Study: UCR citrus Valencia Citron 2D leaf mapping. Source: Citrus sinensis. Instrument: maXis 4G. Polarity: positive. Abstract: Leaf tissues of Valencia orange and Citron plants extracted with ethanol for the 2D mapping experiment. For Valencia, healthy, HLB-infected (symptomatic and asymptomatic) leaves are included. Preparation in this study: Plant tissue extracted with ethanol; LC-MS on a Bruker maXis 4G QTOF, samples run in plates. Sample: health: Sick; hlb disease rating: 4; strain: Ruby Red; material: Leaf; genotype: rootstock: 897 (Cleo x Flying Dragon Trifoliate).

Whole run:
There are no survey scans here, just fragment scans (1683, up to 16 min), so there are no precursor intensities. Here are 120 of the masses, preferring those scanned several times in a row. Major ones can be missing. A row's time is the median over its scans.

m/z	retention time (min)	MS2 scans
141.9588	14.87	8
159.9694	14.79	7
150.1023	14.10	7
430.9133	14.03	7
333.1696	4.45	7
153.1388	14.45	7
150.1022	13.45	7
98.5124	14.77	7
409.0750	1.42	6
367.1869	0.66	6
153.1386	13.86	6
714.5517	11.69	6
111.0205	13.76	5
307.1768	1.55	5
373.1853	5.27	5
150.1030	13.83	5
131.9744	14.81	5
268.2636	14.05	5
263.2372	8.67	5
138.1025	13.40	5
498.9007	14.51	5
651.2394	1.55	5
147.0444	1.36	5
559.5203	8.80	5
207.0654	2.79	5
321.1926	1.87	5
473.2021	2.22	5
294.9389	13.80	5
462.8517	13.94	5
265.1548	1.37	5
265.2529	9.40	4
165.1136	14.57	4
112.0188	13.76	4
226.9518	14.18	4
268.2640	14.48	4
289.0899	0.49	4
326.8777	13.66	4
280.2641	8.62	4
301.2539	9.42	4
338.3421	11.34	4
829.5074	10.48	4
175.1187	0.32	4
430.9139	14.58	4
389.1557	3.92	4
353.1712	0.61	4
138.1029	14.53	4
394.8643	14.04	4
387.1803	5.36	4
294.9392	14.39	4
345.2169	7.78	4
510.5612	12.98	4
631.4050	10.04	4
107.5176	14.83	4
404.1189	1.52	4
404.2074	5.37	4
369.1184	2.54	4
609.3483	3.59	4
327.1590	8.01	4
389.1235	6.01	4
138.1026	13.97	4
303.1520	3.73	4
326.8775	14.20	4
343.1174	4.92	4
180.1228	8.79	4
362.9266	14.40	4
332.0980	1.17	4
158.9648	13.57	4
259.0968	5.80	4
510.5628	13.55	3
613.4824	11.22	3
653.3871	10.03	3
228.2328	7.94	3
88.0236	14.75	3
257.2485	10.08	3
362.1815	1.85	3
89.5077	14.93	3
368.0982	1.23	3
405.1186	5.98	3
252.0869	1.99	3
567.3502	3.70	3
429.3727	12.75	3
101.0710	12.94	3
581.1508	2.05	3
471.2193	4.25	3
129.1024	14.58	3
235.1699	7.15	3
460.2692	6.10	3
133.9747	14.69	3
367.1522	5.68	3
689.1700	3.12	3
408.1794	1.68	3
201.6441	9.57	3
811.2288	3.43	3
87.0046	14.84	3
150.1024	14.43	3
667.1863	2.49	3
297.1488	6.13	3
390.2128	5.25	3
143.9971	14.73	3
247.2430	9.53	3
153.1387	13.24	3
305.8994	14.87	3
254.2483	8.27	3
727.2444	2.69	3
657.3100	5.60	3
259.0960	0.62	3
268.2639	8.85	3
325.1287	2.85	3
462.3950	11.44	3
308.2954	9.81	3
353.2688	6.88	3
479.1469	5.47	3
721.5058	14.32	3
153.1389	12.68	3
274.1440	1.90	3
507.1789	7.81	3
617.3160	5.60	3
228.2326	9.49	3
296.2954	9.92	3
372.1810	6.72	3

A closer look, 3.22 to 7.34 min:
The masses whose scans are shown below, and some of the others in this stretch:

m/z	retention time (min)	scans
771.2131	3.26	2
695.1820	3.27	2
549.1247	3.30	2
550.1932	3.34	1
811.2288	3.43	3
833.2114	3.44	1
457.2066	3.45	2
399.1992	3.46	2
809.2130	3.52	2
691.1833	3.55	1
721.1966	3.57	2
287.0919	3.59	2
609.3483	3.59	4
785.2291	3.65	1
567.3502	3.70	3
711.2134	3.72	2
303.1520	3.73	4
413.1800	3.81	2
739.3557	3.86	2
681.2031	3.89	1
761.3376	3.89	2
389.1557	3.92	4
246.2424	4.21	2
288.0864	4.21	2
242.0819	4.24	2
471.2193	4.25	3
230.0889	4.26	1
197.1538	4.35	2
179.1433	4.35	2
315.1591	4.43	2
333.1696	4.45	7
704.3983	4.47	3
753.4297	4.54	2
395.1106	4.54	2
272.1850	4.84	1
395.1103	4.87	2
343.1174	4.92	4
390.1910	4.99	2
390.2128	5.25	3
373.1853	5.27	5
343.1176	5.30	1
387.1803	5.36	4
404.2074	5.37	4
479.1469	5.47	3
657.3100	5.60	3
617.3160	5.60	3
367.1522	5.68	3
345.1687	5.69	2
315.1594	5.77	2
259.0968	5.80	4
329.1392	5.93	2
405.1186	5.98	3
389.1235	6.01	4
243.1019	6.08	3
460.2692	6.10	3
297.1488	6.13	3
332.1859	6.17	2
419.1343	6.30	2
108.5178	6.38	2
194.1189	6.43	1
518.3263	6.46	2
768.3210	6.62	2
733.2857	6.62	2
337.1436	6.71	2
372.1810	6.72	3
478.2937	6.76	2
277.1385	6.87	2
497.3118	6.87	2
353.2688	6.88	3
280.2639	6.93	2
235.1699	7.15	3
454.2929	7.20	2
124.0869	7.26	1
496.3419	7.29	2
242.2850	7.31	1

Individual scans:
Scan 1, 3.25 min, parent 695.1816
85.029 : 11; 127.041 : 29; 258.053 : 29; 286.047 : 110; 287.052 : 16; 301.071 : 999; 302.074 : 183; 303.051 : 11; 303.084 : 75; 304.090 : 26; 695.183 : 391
Ion formula C31H35O18+; adduct and structure open.
Peak assignments:
  301.071 C16H13O6+
  303.084 C16H15O6+
  695.183 C31H35O18+ precursor

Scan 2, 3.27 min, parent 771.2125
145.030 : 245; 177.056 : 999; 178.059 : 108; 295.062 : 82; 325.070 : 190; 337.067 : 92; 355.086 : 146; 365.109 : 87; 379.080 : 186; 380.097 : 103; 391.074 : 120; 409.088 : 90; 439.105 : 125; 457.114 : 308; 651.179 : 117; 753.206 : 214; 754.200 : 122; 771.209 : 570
Ion formula C37H39O18+; adduct and structure open.
Peak assignments:
  177.056 C10H9O3+
  295.062 C17H11O5+
  325.070 C18H13O6+
  355.086 C12H19O12+
  365.109 C14H21O11+
  379.080 C21H15O7+
  457.114 C23H21O10+
  753.206 C37H37O17+ (H2O lost)
  771.209 C37H39O18+ precursor

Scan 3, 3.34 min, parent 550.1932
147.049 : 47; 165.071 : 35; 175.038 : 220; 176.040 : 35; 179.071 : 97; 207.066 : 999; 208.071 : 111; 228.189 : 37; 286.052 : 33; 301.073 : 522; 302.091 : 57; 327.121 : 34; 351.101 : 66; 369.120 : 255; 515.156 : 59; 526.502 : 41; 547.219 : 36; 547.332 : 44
Best ion formula, uncertain: C26H32NO12+.
Peak assignments:
  175.038 C10H7O3+
  179.071 C10H11O3+
  207.066 C11H11O4+
  515.156 C26H27O11+ (H2O + NH3 lost)

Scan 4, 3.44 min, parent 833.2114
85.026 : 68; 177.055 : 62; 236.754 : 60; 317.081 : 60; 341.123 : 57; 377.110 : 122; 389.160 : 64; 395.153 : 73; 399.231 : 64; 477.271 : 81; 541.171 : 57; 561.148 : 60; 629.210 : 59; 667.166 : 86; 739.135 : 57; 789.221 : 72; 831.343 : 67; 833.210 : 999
C36H42NaO21+; most likely C36H42O21 as [M+Na]+. No structure assigned. Another ion of the same compound would help confirm this.
Peak assignments:
  85.026 C2H6NaO2+
  177.055 C10H9O3+
  377.110 C15H21O11+
  789.221 C35H42NaO19+ (CO2 lost)
  833.210 C36H42NaO21+ precursor

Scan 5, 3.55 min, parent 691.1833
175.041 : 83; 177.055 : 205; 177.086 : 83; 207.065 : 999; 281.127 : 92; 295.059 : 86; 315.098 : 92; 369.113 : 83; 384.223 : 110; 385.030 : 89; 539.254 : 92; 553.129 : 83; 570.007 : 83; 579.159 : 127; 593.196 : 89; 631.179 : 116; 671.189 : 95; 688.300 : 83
Best ion formula, uncertain: C30H36NaO17+.
Peak assignments:
  177.055 C10H9O3+
  207.065 C11H11O4+
  315.098 C19H16NaO3+
  579.159 C23H31O17+ (C7H5Na lost)

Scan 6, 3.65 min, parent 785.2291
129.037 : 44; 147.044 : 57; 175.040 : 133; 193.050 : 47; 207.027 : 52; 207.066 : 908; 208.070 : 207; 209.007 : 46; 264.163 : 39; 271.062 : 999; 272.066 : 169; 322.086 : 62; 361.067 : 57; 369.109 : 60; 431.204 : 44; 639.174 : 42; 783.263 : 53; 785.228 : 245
C38H41O18+; most likely C38H40O18 as [M+H]+. No structure assigned. Class: Flavonoids.
Peak assignments:
  147.044 C9H7O2+
  175.040 C10H7O3+
  193.050 C10H9O4+
  207.027 C10H7O5+
  207.066 C11H11O4+
  209.007 C9H5O6+
  271.062 C15H11O5+
  369.109 C24H17O4+
  639.174 C32H31O14+ (C6H10O4 lost)
  785.228 C38H41O18+ precursor
Candidates for C38H40O18 [M+H]+, with the chance of each:
  COc1cc(C=CC(=O)OC2C(Oc3cc(O)c4c(=O)cc(-c5ccc(O)cc5)oc4c3)OC(COC3OC(C)C(O)C(O)C3O)C(O)C2O)cc(OC)c1O (in silico) 0.12
  COc1cc(C=CC(=O)OCC2OC(Oc3cc(O)c4c(=O)cc(-c5ccc(O)cc5)oc4c3)C(OC3OC(C)C(O)C(O)C3O)C(O)C2O)cc(OC)c1O (in silico) 0.10
  none of these 0.78

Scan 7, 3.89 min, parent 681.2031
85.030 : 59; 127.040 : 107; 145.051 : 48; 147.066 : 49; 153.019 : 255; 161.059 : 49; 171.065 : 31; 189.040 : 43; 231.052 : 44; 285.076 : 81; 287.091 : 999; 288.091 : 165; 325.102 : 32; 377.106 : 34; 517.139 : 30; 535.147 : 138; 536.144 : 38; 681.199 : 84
C31H37O17+; most likely C31H36O17 as [M+H]+. No structure assigned.
Peak assignments:
  127.040 C6H7O3+
  147.066 C6H11O4+
  153.019 C7H5O4+
  161.059 C10H9O2+
  189.040 C7H9O6+
  231.052 C9H11O7+
  285.076 C16H13O5+
  287.091 C16H15O5+
  535.147 C25H27O13+ (C6H10O4 lost)
Candidates for C31H36O17 [M+H]+, with the chance of each:
  COc1ccc(C2CC(=O)c3c(O)cc(OC4OC(COC(=O)CC(=O)O)C(O)C(O)C4OC4OC(C)C(O)C(O)C4O)cc3O2)cc1 (in silico) 0.14
  none of these 0.86

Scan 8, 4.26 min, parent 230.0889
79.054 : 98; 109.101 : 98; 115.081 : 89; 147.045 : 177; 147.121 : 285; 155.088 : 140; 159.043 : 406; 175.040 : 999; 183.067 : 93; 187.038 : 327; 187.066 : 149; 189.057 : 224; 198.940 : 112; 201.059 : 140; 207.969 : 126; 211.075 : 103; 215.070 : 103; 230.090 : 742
Ion formula C14H13O3+; adduct and structure open. What was isolated is the M+1 isotope of that ion.

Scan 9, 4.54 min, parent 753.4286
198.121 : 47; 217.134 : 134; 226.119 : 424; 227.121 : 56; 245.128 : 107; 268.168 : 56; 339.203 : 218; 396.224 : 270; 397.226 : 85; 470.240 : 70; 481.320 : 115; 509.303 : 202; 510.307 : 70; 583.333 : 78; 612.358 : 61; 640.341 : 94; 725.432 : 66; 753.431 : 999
C38H57N8O8+; most likely C38H56N8O8 as [M+H]+. No structure assigned.
Peak assignments:
  217.134 C13H17N2O+
  226.119 C10H16N3O3+
  245.128 C14H17N2O2+
  396.224 C18H30N5O5+
  640.341 C32H46N7O7+ (C6H11NO lost)
  725.432 C37H57N8O7+ (CO lost)
  753.431 C38H57N8O8+ precursor

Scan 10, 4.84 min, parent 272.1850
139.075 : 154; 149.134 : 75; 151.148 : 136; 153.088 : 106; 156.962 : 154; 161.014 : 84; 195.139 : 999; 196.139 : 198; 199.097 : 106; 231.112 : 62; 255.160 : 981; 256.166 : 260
Ion formula C14H26NO4+; adduct and structure open.
Peak assignments:
  139.075 C8H11O2+ (C6H15NO2 lost)
  149.134 C11H17+ (C3H9NO4 lost)
  151.148 C11H19+ (C3H7NO4 lost)
  195.139 C12H19O2+ (C2H7NO2 lost)
  199.097 C10H15O4+ (C4H11N lost)
  255.160 C14H23O4+ (NH3 lost)

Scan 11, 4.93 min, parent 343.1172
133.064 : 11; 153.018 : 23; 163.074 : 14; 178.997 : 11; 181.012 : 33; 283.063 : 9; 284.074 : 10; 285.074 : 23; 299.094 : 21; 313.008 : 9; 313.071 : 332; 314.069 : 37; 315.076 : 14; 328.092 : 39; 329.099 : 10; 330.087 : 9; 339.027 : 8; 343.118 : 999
Tentative: 6-Demethoxytangeretin (C19H18O6, [M+H]+), COc1ccc(-c2cc(=O)c3c(OC)cc(OC)c(OC)c3o2)cc1, or a close isomer.
Peak assignments:
  133.064 C9H9O+
  153.018 C7H5O4+ (C12H14O2 lost)
  181.012 C8H5O5+ (C11H14O lost)
  285.074 C16H13O5+ (C3H6O lost)
  313.071 C17H13O6+ (C2H6 lost)
  343.118 C19H19O6+ precursor

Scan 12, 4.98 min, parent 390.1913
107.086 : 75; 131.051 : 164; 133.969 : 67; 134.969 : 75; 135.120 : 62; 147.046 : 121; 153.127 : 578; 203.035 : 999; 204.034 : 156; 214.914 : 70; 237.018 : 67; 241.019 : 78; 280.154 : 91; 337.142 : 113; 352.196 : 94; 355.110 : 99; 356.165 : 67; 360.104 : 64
C21H28NO6+; most likely C21H24O6 as [M+NH4]+. No structure assigned.
Peak assignments:
  107.086 C8H11+
  153.127 C10H17O+
  203.035 C11H7O4+ (C10H21NO2 lost)
  280.154 C15H22NO4+ (C6H6O2 lost)
  337.142 C21H21O4+ (2 H2O + NH3 lost)
Candidates for C21H24O6 [M+NH4]+, with the chance of each:
  6',7'-Dihydroxybergamottin, CC(=CCOc1c2ccoc2cc2oc(=O)ccc12)CCC(O)C(C)(C)O 0.47
  CC(=CCOc1cc(=O)oc2cc3occc3cc12)CCC(O)C(C)(C)O 0.08
  CC(=CCOc1c2occc2cc2ccc(=O)oc12)CC(O)CC(C)(C)O 0.06
  CC(=CCOc1c2occc2cc2ccc(=O)oc12)CCC(O)C(C)(C)O 0.05
  none of these 0.34

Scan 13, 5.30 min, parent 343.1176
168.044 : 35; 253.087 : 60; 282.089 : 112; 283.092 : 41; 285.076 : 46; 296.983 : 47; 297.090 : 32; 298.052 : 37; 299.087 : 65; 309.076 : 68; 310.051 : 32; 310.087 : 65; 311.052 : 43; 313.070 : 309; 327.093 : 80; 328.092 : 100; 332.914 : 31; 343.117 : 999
C19H19O6+; most likely C19H18O6 as [M+H]+. No structure assigned.
Peak assignments:
  253.087 C16H13O3+ (C3H6O3 lost)
  285.076 C16H13O5+ (C3H6O lost)
  309.076 C18H13O5+
  313.070 C17H13O6+ (C2H6 lost)
  343.117 C19H19O6+ precursor

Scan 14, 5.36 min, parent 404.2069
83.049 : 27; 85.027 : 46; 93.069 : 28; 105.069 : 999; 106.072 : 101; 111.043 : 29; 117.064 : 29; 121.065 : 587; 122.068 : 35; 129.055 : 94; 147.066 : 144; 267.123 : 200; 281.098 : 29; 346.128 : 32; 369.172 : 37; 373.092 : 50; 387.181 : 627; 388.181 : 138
C22H30NO6+; most likely C22H26O6 as [M+NH4]+. No structure assigned.
Peak assignments:
  85.027 C4H5O2+
  105.069 C8H9+
  121.065 C8H9O+
  129.055 C6H9O3+
  147.066 C6H11O4+
  267.123 C14H19O5+ (C8H11NO lost)
  387.181 C22H27O6+ (NH3 lost)
Candidates for C22H26O6 [M+NH4]+, with the chance of each:
  Cc1ccc(C2OC3COC(c4ccc(C)cc4)OC3C(C(O)CO)O2)cc1 0.47
  Cc1cccc(C2OC3COC(c4cccc(C)c4)OC3C(C(O)CO)O2)c1 0.06
  Cc1ccccc1C1OC2COC(c3ccccc3C)OC2C(C(O)CO)O1 0.05
  Cc1ccc(C2OCC(C3OC(c4ccc(C)cc4)OC3C(O)CO)O2)cc1 0.04
  none of these 0.38

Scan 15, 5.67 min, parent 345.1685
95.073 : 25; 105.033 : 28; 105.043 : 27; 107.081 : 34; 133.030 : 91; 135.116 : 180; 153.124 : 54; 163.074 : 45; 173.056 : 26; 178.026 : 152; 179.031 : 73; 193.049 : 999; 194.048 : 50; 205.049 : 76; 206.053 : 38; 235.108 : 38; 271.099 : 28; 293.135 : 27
Ion formula C20H25O5+; adduct and structure open.
Peak assignments:
  135.116 C10H15+
  163.074 C10H11O2+ (C10H14O3 lost)
  193.049 C10H9O4+ (C10H16O lost)
  205.049 C11H9O4+ (C9H16O lost)

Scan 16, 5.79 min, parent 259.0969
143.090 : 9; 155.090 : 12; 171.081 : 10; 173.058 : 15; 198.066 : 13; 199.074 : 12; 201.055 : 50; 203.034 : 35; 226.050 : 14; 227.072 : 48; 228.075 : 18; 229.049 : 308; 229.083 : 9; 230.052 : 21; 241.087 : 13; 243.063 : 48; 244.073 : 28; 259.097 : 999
Level 3: C15H14O4 | [M+H]+ | Xanthoxyletin or isomer | COc1c2c(cc3oc(=O)ccc13)OC(C)(C)C=C2 The spectrum does not separate it from Luvangetin (COc1c2c(cc3ccc(=O)oc13)C=CC(C)(C)O2).
Peak assignments:
  171.081 C12H11O+ (C3H4O3 lost)
  173.058 C11H9O2+ (C4H6O2 lost)
  199.074 C13H11O2+ (C2H4O2 lost)
  201.055 C12H9O3+ (C3H6O lost)
  203.034 C11H7O4+ (C4H8 lost)
  229.049 C13H9O4+ (C2H6 lost)
  243.063 C14H11O4+ (CH4 lost)
  259.097 C15H15O4+ precursor

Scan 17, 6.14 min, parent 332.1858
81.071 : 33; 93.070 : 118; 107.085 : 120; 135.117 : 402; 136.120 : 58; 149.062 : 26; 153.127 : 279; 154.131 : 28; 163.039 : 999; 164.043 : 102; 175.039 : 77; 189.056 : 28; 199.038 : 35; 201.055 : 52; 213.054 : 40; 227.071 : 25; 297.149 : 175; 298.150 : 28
C19H26NO4+; most likely C19H22O4 as [M+NH4]+. No structure assigned.
Peak assignments:
  93.070 C7H9+
  107.085 C8H11+
  135.117 C10H15+ (C9H11NO4 lost)
  153.127 C10H17O+ (C9H9NO3 lost)
  163.039 C9H7O3+ (C10H19NO lost)
  175.039 C10H7O3+ (C9H19NO lost)
  201.055 C12H9O3+ (C7H17NO lost)
  297.149 C19H21O3+ (H2O + NH3 lost)
Candidates for C19H22O4 [M+NH4]+, with the chance of each:
  CC(=CCOc1ccc2ccc(=O)oc2c1)CCC1OC1(C)C 0.10
  C=C(C)C(O)CCC(C)=CCOc1ccc2ccc(=O)oc2c1 0.03
  none of these 0.87

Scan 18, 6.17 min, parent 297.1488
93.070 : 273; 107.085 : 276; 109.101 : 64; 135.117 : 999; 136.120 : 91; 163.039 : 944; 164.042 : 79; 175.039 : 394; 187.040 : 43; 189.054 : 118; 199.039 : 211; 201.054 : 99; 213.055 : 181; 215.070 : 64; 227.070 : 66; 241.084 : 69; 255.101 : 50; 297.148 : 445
Comes out with scan 17, and together they fit one molecule, C19H22O4, as [M+NH4]+ there and [M+H-H2O]+ here. That would make the ion C19H21O3+.
Peak assignments:
  93.070 C7H9+
  107.085 C8H11+ (C11H10O3 lost)
  109.101 C8H13+ (C11H8O3 lost)
  135.117 C10H15+ (C9H6O3 lost)
  163.039 C9H7O3+ (C10H14 lost)
  175.039 C10H7O3+ (C9H14 lost)
  187.040 C11H7O3+ (C8H14 lost)
  189.054 C11H9O3+ (C8H12 lost)
  199.039 C12H7O3+ (C7H14 lost)
  201.054 C12H9O3+ (C7H12 lost)
  213.055 C13H9O3+ (C6H12 lost)
  215.070 C13H11O3+ (C6H10 lost)
  227.070 C14H11O3+ (C5H10 lost)
  241.084 C15H13O3+ (C4H8 lost)
  255.101 C16H15O3+ (C3H6 lost)
  297.148 C19H21O3+ precursor

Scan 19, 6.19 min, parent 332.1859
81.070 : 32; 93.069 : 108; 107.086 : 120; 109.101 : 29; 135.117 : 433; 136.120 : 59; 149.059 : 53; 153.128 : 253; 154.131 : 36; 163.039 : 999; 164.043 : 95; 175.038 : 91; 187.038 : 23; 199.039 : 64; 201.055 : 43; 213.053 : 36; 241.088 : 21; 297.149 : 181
C19H26NO4+; most likely C19H22O4 as [M+NH4]+. No structure assigned.
Peak assignments:
  93.069 C7H9+
  107.086 C8H11+
  135.117 C10H15+ (C9H11NO4 lost)
  149.059 C9H9O2+ (C10H17NO2 lost)
  153.128 C10H17O+ (C9H9NO3 lost)
  163.039 C9H7O3+ (C10H19NO lost)
  175.038 C10H7O3+ (C9H19NO lost)
  201.055 C12H9O3+ (C7H17NO lost)
  297.149 C19H21O3+ (H2O + NH3 lost)
Candidates for C19H22O4 [M+NH4]+, with the chance of each:
  CC(=CCOc1ccc2ccc(=O)oc2c1)CCC1OC1(C)C 0.10
  C=C(C)C(O)CCC(C)=CCOc1ccc2ccc(=O)oc2c1 0.03
  none of these 0.87

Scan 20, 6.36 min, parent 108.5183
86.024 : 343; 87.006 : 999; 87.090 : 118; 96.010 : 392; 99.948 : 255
Formula: undetermined. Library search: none.

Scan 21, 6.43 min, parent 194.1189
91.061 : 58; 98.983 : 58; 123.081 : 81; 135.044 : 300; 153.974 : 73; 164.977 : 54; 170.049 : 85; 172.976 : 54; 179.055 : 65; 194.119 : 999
Losses from the precursor: C3H9N to 135.044. Tentative formulas, best first: C11H16NO2+ 0.12. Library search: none.

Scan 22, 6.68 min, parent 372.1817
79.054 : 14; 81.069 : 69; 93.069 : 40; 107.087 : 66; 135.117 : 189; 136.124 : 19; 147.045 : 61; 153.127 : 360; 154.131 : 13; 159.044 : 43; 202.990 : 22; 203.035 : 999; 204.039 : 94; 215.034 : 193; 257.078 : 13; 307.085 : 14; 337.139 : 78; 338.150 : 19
C21H26NO5+; most likely C21H22O5 as [M+NH4]+. No structure assigned. Class: Coumarins and derivatives.
Peak assignments:
  81.069 C6H9+
  93.069 C7H9+
  107.087 C8H11+
  135.117 C10H15+
  147.045 C9H7O2+
  153.127 C10H17O+
  159.044 C10H7O2+
  203.035 C11H7O4+ (C10H19NO lost)
  215.034 C12H7O4+ (C9H19NO lost)
Candidates for C21H22O5 [M+NH4]+, with the chance of each:
  Epoxybergamottin, CC(=CCOc1c2ccoc2cc2oc(=O)ccc12)CCC1OC1(C)C 0.17
  none of these 0.83

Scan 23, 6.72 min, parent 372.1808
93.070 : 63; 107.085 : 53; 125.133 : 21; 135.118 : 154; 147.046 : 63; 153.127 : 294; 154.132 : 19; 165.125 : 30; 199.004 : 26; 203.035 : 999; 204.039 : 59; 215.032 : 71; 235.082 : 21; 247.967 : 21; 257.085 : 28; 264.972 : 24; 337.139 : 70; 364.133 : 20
C21H26NO5+; most likely C21H22O5 as [M+NH4]+. No structure assigned. Class: Coumarins and derivatives.
Peak assignments:
  93.070 C7H9+
  107.085 C8H11+
  135.118 C10H15+
  153.127 C10H17O+
  203.035 C11H7O4+ (C10H19NO lost)
  215.032 C12H7O4+ (C9H19NO lost)
Candidates for C21H22O5 [M+NH4]+, with the chance of each:
  Epoxybergamottin, CC(=CCOc1c2ccoc2cc2oc(=O)ccc12)CCC1OC1(C)C 0.17
  none of these 0.83

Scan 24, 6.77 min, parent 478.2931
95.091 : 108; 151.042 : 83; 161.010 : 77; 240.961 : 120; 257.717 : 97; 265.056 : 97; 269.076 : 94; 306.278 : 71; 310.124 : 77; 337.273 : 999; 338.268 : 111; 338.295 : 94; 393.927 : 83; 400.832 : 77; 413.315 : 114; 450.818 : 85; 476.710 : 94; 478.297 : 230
[M+H]+ of LPE 18:2, C23H44NO7P (rule-based lipid annotation). The chain is known only by its carbons and double bonds.
Peak assignments:
  269.076 C9H18O7P+
  306.278 C20H36NO+ (C3H9O6P lost)
  337.273 C21H37O3+ (C2H8NO4P lost)
  338.268 C20H36NO3+ (C3H9O4P lost)
  478.297 C23H45NO7P+ precursor

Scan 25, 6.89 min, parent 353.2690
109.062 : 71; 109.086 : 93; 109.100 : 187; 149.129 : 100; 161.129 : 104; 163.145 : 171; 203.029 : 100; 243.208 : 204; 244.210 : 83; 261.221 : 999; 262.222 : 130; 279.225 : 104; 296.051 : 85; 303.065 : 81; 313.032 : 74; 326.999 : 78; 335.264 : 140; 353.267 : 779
Ion formula C21H37O4+; adduct and structure open.
Peak assignments:
  109.100 C8H13+
  243.208 C18H27+
  261.221 C18H29O+ (C3H8O3 lost)
  353.267 C21H37O4+ precursor

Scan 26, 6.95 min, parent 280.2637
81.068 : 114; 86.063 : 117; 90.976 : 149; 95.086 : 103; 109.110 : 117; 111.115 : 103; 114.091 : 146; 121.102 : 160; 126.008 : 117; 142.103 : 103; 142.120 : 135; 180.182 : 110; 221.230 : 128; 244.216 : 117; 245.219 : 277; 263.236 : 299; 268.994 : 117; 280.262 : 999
Best ion formula, uncertain: C18H34NO+.

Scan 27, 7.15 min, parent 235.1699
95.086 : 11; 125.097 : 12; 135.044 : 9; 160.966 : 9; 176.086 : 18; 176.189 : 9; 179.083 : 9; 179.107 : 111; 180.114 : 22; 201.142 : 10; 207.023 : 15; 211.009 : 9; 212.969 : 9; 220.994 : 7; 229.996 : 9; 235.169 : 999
Best ion formula, uncertain: C15H23O2+.
Peak assignments:
  95.086 C7H11+ (C8H12O2 lost)
  125.097 C8H13O+ (C7H10O lost)
  135.044 C8H7O2+ (C7H16 lost)
  179.107 C11H15O2+ (C4H8 lost)
  235.169 C15H23O2+ precursor

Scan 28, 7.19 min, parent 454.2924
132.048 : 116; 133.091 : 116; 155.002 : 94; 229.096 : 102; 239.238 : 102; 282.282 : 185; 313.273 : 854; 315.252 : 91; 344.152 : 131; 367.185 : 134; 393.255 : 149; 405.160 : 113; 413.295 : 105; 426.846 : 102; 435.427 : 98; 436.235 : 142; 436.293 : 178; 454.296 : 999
Fragments are those of a lysophosphatidylethanolamine. Mass fits LPE 16:0, C21H44NO7P, as [M+H]+.
Peak assignments:
  239.238 C16H31O+
  313.273 C19H37O3+ (C2H8NO4P lost)
  315.252 C18H35O4+ (C3H10NO3P lost)
  367.185 C16H32O7P+ (C5H13N lost)
  454.296 C21H45NO7P+ precursor

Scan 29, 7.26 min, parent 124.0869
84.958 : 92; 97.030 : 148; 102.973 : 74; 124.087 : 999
Best ion formula, uncertain: C6H10N3+.

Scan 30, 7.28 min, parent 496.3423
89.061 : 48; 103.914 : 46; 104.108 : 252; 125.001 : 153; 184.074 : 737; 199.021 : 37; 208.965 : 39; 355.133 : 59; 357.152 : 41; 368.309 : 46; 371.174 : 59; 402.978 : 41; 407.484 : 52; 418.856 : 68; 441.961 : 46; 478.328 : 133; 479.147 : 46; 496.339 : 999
Fragments are those of a lysophosphatidylcholine. Mass fits LPC 16:0, C24H50NO7P, as [M+H]+. Branching and the place of the chain on the backbone are not determined.
Peak assignments:
  104.108 C5H14NO+
  125.001 C2H6O4P+
  478.328 C24H49NO6P+ (H2O lost)
  496.339 C24H51NO7P+ precursor

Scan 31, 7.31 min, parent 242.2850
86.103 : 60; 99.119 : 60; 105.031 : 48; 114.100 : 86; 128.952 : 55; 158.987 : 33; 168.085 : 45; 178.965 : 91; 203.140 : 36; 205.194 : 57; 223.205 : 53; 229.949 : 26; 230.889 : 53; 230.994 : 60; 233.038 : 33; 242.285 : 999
Ion formula C16H36N+; adduct and structure open. This scan alone may not settle the call.

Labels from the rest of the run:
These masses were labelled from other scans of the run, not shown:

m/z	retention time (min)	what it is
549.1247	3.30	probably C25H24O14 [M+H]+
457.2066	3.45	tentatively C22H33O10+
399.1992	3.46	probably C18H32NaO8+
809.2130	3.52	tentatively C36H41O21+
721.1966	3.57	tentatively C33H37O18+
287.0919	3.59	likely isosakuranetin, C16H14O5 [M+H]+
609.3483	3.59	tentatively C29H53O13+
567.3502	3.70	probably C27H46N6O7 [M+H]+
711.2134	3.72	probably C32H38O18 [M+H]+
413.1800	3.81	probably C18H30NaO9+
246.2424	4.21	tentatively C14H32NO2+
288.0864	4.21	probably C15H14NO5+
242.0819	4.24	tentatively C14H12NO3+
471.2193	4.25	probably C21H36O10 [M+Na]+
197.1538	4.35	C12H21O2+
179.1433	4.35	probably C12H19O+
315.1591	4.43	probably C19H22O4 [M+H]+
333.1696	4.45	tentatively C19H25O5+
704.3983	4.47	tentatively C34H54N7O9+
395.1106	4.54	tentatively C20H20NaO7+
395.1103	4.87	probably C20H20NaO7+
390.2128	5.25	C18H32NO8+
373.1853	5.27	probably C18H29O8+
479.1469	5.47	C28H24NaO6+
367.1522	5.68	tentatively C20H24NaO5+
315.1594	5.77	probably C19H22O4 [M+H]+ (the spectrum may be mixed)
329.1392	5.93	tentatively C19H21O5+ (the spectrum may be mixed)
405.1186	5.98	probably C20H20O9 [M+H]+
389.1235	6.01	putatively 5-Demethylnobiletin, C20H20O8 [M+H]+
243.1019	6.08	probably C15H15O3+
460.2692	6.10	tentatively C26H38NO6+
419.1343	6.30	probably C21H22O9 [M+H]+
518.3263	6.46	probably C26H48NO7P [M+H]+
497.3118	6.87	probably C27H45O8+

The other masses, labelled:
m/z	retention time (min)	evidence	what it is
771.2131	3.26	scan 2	C37H39O18+
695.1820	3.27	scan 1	C31H35O18+
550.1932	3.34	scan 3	tentatively C26H32NO12+
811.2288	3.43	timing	probably [M+H]+ of the molecule that gives 833.2114 (C36H42O21)
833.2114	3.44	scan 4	probably C36H42O21 [M+Na]+
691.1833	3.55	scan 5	tentatively C30H36NaO17+
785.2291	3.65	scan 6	probably C38H40O18 [M+H]+
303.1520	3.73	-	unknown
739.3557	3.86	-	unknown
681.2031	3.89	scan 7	probably C31H36O17 [M+H]+
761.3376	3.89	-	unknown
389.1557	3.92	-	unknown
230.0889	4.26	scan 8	perhaps an isotope peak of C14H13O3+
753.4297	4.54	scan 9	probably C38H56N8O8 [M+H]+
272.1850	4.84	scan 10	C14H26NO4+
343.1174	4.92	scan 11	tentatively 6-Demethoxytangeretin or an isomer, C19H18O6 [M+H]+
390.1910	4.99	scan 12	probably C21H24O6 [M+NH4]+
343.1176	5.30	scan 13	probably C19H18O6 [M+H]+
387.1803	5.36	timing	probably [M+H]+ of the molecule that gives 404.2074 (C22H26O6)
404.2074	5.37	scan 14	probably C22H26O6 [M+NH4]+
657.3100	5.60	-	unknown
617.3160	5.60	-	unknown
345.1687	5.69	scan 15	C20H25O5+
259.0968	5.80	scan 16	tentatively Xanthoxyletin or an isomer, C15H14O4 [M+H]+
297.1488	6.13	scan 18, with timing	probably [M+H-H2O]+ of the molecule that gives 332.1859 (C19H22O4)
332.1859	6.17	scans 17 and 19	probably C19H22O4 [M+NH4]+
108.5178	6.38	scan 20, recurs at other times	unknown (perhaps background, or a peak's tail)
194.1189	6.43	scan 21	unknown
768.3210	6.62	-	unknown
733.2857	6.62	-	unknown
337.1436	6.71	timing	probably [M+H-H2O]+ of the molecule that gives 372.1810 (C21H22O5)
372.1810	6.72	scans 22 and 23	probably C21H22O5 [M+NH4]+
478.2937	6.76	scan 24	LPE 18:2, C23H44NO7P [M+H]+
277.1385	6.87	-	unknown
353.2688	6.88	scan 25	C21H37O4+
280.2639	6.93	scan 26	tentatively C18H34NO+
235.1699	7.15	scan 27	tentatively C15H23O2+
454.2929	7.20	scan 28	LPE 16:0, C21H44NO7P [M+H]+
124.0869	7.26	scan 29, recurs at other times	tentatively C6H10N3+ (perhaps background, or a peak's tail)
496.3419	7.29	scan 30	LPC 16:0, C24H50NO7P [M+H]+
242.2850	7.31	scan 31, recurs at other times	probably C16H36N+ (perhaps background, or a peak's tail)

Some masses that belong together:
- At 3.44 min, 2 masses probably come from one molecule, C36H42O21: 833.2114 [M+Na]+ and 811.2288 [M+H]+.
- At 5.37 min, 2 masses probably come from one molecule, C22H26O6: 404.2074 [M+NH4]+ and 387.1803 [M+H]+.
- At 6.17 min, 2 masses probably come from one molecule, C19H22O4: 332.1859 [M+NH4]+ and 297.1488 [M+H-H2O]+.
- At 6.72 min, 2 masses probably come from one molecule, C21H22O5: 372.1810 [M+NH4]+ and 337.1436 [M+H-H2O]+.